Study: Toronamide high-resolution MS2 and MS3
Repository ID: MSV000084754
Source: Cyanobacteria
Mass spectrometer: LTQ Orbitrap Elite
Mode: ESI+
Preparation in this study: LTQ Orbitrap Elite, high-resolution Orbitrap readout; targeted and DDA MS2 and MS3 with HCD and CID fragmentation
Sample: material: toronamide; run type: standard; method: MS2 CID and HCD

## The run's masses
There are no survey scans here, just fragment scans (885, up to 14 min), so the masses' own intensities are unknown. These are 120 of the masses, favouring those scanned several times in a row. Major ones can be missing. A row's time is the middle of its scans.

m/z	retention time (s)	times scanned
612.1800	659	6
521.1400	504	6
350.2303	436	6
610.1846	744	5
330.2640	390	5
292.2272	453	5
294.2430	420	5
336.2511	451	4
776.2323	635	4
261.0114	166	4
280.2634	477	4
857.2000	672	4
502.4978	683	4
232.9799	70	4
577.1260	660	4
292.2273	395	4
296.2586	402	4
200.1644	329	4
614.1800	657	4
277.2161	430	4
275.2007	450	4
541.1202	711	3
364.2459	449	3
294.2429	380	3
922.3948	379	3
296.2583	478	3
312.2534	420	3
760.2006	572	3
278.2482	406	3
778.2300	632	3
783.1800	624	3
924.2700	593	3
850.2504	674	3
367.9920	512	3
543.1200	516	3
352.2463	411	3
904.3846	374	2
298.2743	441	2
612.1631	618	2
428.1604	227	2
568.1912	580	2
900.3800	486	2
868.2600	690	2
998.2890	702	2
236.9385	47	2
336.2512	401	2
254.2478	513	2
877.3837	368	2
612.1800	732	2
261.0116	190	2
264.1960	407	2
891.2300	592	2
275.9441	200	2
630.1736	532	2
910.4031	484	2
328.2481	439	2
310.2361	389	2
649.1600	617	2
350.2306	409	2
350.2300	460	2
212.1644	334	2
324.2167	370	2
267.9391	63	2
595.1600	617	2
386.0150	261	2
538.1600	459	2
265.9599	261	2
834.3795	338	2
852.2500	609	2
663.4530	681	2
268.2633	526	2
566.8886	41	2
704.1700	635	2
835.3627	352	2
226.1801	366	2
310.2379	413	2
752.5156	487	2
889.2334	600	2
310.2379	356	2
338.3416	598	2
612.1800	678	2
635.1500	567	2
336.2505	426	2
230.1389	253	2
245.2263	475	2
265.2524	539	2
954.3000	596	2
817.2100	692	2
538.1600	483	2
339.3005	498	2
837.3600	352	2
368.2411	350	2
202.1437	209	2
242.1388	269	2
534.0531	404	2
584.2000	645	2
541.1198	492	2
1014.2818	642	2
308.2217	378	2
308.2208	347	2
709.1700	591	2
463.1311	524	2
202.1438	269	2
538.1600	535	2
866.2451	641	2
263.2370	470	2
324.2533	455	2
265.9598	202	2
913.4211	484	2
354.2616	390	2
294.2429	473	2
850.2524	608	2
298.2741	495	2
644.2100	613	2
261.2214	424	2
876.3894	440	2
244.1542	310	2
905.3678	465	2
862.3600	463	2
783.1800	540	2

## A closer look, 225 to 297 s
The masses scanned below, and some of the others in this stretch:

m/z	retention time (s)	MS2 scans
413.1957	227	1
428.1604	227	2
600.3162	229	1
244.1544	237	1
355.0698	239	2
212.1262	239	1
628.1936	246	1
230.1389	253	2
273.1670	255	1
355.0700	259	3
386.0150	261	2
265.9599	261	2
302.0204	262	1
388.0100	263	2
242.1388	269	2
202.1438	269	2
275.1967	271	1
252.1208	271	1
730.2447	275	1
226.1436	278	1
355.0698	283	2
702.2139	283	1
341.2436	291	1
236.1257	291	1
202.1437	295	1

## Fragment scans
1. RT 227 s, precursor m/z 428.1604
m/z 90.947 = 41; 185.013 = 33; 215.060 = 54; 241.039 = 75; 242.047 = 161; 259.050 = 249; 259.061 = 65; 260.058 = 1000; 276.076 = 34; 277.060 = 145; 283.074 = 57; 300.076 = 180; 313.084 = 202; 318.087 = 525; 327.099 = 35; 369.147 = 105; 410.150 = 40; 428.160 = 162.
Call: Formula C25H21N3O4 ([M+H]+), rings plus double bonds: 17. No structure assigned.
Fragment ions:
428.160 = C25H22N3O4+ precursor
410.150 = C25H20N3O3+ (loss of H2O)
318.087 = C18H12N3O3+
313.084 = C19H11N3O2+•
300.076 = C18H10N3O2+
283.074 = C20H11O2+
277.060 = C16H9N2O3+

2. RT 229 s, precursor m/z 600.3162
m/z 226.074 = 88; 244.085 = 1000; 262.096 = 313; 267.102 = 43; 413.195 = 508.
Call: Formula candidates: C28H51NNaO9S+ 0.11.

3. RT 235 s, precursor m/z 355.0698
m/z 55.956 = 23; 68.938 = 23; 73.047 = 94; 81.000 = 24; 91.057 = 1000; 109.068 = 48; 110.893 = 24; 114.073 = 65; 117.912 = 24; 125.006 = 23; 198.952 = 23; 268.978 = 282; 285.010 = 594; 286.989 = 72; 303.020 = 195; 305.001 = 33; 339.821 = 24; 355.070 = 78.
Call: Likely siloxane background ion. Estimated probability 0.95.

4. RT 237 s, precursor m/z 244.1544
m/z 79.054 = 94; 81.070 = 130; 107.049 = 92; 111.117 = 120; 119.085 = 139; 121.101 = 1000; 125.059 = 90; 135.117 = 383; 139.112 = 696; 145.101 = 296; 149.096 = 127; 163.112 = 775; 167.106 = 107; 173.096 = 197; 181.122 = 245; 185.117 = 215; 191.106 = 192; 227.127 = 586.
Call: Ion formula C12H22NO4+; adduct and structure open. Estimated probability 0.99.
Fragment ions:
227.127 = C12H19O4+ (loss of NH3)
191.106 = C12H15O2+ (loss of 2 H2O + NH3)
185.117 = C10H17O3+ (loss of C2H5NO)
181.122 = C11H17O2+ (loss of CH5NO2)
173.096 = C12H13O+
167.106 = C10H15O2+ (loss of C2H7NO2)
163.112 = C11H15O+
149.096 = C10H13O+
145.101 = C11H13+
139.112 = C9H15O+
135.117 = C10H15+
125.059 = C7H9O2+
121.101 = C9H13+
119.085 = C9H11+
111.117 = C8H15+
107.049 = C7H7O+
81.070 = C6H9+
79.054 = C6H7+

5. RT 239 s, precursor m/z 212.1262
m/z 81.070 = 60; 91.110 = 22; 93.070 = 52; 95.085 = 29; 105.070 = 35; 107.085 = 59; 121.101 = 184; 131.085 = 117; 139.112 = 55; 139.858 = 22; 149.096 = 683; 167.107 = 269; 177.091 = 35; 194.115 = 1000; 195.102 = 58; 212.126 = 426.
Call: Mass differences fit H2O to 194.115. Small ions: 139.112 C9H15O+, 121.101 C9H13+, 107.085 C8H11+, 93.070 C7H9+, 81.070 C6H9+.

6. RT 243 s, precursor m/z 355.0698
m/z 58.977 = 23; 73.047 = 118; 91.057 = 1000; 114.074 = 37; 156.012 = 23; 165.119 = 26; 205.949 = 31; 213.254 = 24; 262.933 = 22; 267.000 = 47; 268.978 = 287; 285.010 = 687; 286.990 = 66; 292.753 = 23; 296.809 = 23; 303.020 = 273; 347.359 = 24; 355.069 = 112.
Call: Likely siloxane background ion. Estimated probability 0.95.

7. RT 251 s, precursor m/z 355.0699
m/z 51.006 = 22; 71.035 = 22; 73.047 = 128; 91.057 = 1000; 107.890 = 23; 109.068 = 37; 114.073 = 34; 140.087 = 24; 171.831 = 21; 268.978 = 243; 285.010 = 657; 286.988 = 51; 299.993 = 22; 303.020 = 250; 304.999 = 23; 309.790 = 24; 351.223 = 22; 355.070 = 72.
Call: Likely siloxane background ion. Estimated probability 0.95.

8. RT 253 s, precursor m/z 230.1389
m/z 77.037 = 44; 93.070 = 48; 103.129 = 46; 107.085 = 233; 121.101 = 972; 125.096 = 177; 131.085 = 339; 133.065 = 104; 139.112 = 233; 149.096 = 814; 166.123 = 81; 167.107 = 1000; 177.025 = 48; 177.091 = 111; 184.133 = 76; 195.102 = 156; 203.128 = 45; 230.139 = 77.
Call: Ion formula C11H20NO4+; adduct and structure open. Estimated probability 0.99.
Fragment ions:
230.139 = C11H20NO4+ precursor
203.128 = C10H19O4+ (loss of HCN)
195.102 = C11H15O3+ (loss of H2O + NH3)
184.133 = C10H18NO2+ (loss of CH2O2)
177.091 = C11H13O2+ (loss of 2 H2O + NH3)
167.107 = C10H15O2+ (loss of CH5NO2)
166.123 = C10H16NO+ (loss of CH2O2 + H2O)
149.096 = C10H13O+
139.112 = C9H15O+ (loss of C2H5NO3)
133.065 = C9H9O+
131.085 = C10H11+
125.096 = C8H13O+
121.101 = C9H13+
107.085 = C8H11+
93.070 = C7H9+

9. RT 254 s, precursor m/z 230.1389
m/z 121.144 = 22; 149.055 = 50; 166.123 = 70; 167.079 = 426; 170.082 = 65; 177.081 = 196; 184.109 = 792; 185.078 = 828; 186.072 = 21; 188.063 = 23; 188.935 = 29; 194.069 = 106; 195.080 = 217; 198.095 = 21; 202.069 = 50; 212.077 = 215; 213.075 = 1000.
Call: Best ion formula, uncertain: C11H20NO4+. Some main peaks are unassigned, so the spectrum may be mixed.

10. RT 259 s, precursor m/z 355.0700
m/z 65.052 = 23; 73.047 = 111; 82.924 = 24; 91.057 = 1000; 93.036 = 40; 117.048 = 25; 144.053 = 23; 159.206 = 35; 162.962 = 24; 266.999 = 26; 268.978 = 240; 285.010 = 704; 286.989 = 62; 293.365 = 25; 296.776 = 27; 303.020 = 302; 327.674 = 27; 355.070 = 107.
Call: Likely siloxane background ion. Estimated probability 0.95.

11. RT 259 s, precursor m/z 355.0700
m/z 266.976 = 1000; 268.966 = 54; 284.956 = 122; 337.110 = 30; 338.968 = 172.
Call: Likely siloxane background ion. A better scan would help confirm this. Estimated probability 0.93.

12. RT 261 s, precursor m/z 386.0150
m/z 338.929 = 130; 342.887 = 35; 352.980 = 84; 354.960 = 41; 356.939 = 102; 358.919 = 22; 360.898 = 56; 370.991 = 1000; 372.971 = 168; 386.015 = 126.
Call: Likely inorganic or metal-containing ion. Estimated probability 0.80.

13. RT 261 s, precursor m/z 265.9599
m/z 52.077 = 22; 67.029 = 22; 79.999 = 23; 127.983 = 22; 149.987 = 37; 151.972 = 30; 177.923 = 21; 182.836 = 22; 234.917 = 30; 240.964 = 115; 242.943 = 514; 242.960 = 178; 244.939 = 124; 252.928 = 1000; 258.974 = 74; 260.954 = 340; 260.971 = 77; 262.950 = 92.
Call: Likely inorganic or metal-containing ion. Estimated probability 0.65.

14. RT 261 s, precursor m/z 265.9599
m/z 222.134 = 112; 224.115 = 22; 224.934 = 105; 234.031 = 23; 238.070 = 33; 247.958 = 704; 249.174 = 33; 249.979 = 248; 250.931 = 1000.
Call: Likely inorganic or metal-containing ion. Estimated probability 0.65.

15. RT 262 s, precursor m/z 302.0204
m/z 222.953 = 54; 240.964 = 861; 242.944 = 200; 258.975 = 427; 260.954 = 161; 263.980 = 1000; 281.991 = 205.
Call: Likely inorganic or metal-containing ion. Estimated probability 0.80.

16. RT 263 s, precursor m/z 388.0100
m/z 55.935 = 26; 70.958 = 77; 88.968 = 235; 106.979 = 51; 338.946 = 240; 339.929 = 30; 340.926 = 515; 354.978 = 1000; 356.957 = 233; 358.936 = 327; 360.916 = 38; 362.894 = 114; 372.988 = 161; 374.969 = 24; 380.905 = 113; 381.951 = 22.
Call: Likely inorganic or metal-containing ion. Estimated probability 0.65.

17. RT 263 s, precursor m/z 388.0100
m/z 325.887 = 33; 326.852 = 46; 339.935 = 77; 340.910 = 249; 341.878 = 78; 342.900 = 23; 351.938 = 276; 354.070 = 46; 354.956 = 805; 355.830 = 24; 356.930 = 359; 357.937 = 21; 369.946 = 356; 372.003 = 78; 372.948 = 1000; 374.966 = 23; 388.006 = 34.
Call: Likely inorganic or metal-containing ion. Estimated probability 0.65.

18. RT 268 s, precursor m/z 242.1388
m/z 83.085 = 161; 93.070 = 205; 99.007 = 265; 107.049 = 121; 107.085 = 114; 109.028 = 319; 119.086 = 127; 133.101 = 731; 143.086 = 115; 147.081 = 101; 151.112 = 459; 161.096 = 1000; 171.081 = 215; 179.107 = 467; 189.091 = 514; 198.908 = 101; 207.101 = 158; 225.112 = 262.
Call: Ion formula C12H20NO4+; adduct and structure open. Estimated probability 0.99.
Fragment ions:
225.112 = C12H17O4+ (loss of NH3)
207.101 = C12H15O3+ (loss of H2O + NH3)
189.091 = C12H13O2+ (loss of 2 H2O + NH3)
179.107 = C11H15O2+ (loss of CH5NO2)
171.081 = C12H11O+
161.096 = C11H13O+
151.112 = C10H15O+ (loss of C2H5NO3)
147.081 = C10H11O+
143.086 = C11H11+
133.101 = C10H13+
119.086 = C9H11+
109.028 = C6H5O2+
107.085 = C8H11+
107.049 = C7H7O+
99.007 = C4H3O3+
93.070 = C7H9+
83.085 = C6H11+

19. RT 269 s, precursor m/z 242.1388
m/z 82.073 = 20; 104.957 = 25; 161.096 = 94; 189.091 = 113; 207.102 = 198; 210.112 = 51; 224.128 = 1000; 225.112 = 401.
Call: Ion formula C12H20NO4+; adduct and structure open. Estimated probability 0.99.
Fragment ions:
225.112 = C12H17O4+ (loss of NH3)
224.128 = C12H18NO3+ (loss of H2O)
210.112 = C11H16NO3+ (loss of CH4O)
207.102 = C12H15O3+ (loss of H2O + NH3)
189.091 = C12H13O2+ (loss of 2 H2O + NH3)
161.096 = C11H13O+

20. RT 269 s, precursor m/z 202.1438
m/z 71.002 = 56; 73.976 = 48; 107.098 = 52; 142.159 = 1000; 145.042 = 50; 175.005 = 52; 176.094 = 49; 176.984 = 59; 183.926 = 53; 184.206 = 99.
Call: Ion C10H20NO3+, likely [M+H]+ of C10H19NO3; structure open. Estimated probability 0.74.
Chance of each structure for C10H19NO3 [M+H]+:
18% Capryloylglycine, CCCCCCCC(=O)NCC(=O)O
82% other

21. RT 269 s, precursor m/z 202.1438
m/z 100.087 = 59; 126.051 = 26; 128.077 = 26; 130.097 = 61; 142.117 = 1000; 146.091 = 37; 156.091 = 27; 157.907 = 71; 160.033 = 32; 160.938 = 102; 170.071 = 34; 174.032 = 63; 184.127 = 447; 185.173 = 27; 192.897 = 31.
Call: Best ion formula, uncertain: C10H20NO3+. Some main peaks are unassigned, so the spectrum may be mixed.

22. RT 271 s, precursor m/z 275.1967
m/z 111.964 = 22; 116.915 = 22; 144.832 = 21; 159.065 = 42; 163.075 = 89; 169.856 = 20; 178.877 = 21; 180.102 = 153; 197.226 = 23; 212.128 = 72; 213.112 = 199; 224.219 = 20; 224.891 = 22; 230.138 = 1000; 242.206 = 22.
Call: Ion C13H27N2O4+, likely [M+H]+ of C13H26N2O4; structure open. Estimated probability 0.84.
Fragment ions:
230.138 = C11H20NO4+ (loss of C2H7N)
212.128 = C11H18NO3+
180.102 = C10H14NO2+
159.065 = C7H11O4+

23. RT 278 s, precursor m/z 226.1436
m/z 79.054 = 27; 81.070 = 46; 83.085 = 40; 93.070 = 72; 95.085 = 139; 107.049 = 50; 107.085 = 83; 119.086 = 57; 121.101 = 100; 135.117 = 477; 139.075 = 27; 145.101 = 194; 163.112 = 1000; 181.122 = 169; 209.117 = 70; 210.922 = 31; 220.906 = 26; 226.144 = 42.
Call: Ion formula C12H20NO3+; adduct and structure open. Estimated probability 1.00.
Fragment ions:
226.144 = C12H20NO3+ precursor
209.117 = C12H17O3+ (loss of NH3)
181.122 = C11H17O2+ (loss of CH3NO)
163.112 = C11H15O+ (loss of CH5NO2)
145.101 = C11H13+
135.117 = C10H15+ (loss of C2H5NO3)
121.101 = C9H13+
119.086 = C9H11+
107.085 = C8H11+
107.049 = C7H7O+
95.085 = C7H11+
93.070 = C7H9+
81.070 = C6H9+

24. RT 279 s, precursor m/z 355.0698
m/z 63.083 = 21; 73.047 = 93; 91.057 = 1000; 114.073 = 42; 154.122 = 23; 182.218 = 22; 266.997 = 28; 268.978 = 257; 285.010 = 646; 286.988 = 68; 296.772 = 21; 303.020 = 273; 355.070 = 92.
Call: Likely siloxane background ion. Estimated probability 0.95.

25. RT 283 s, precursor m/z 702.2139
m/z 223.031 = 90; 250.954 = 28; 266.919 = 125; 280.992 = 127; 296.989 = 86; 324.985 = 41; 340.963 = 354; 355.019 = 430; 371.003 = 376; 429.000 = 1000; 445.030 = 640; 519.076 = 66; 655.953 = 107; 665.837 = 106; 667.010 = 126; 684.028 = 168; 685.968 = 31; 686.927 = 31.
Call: Formula candidates: C35H40BrF3N3O4+ 0.83. If right, neutral C35H39BrF3N3O4, [M+H]+. Assuming C35H40BrF3N3O4+: assigned product ions: 519.076 C26H23BrF3O3+, 340.963 C11H9BrF3O4+, 280.992 C11H10BrN2O2+.

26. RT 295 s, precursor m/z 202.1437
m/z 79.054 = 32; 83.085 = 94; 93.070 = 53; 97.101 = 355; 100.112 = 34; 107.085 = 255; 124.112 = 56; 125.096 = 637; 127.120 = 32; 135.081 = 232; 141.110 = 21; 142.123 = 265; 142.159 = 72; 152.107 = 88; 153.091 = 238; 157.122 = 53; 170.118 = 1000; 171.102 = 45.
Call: Ion formula C10H20NO3+; adduct and structure open. Estimated probability 1.00. Likely class: Fatty Acyls.
Fragment ions:
171.102 = C9H15O3+ (loss of CH5N)
170.118 = C9H16NO2+ (loss of CH4O)
157.122 = C9H17O2+ (loss of CH3NO)
153.091 = C9H13O2+
152.107 = C9H14NO+
142.123 = C8H16NO+ (loss of C2H4O2)
135.081 = C9H11O+
125.096 = C8H13O+ (loss of C2H7NO2)
124.112 = C8H14N+ (loss of C2H6O3)
107.085 = C8H11+
97.101 = C7H13+
93.070 = C7H9+
83.085 = C6H11+

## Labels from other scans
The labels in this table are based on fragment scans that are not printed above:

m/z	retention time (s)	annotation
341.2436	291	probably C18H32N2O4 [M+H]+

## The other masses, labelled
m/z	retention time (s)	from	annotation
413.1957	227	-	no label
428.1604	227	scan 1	probably C25H21N3O4 [M+H]+
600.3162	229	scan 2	no label
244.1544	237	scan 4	C12H22NO4+
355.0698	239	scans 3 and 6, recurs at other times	probably a siloxane background ion (perhaps background, or a peak's tail)
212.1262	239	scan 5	no label
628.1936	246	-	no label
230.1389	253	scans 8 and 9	C11H20NO4+
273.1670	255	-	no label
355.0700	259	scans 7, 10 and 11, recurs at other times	probably a siloxane background ion (perhaps background, or a peak's tail)
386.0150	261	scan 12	probably an inorganic or metal-containing ion
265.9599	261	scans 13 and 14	probably an inorganic or metal-containing ion
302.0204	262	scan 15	probably an inorganic or metal-containing ion
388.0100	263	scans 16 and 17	probably an inorganic or metal-containing ion
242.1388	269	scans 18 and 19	C12H20NO4+
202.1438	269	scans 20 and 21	probably C10H19NO3 [M+H]+
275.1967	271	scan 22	probably C13H26N2O4 [M+H]+
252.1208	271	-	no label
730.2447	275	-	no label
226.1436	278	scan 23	C12H20NO3+
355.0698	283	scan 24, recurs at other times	probably a siloxane background ion (perhaps background, or a peak's tail)
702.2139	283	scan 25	no label
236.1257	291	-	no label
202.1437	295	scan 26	C10H20NO3+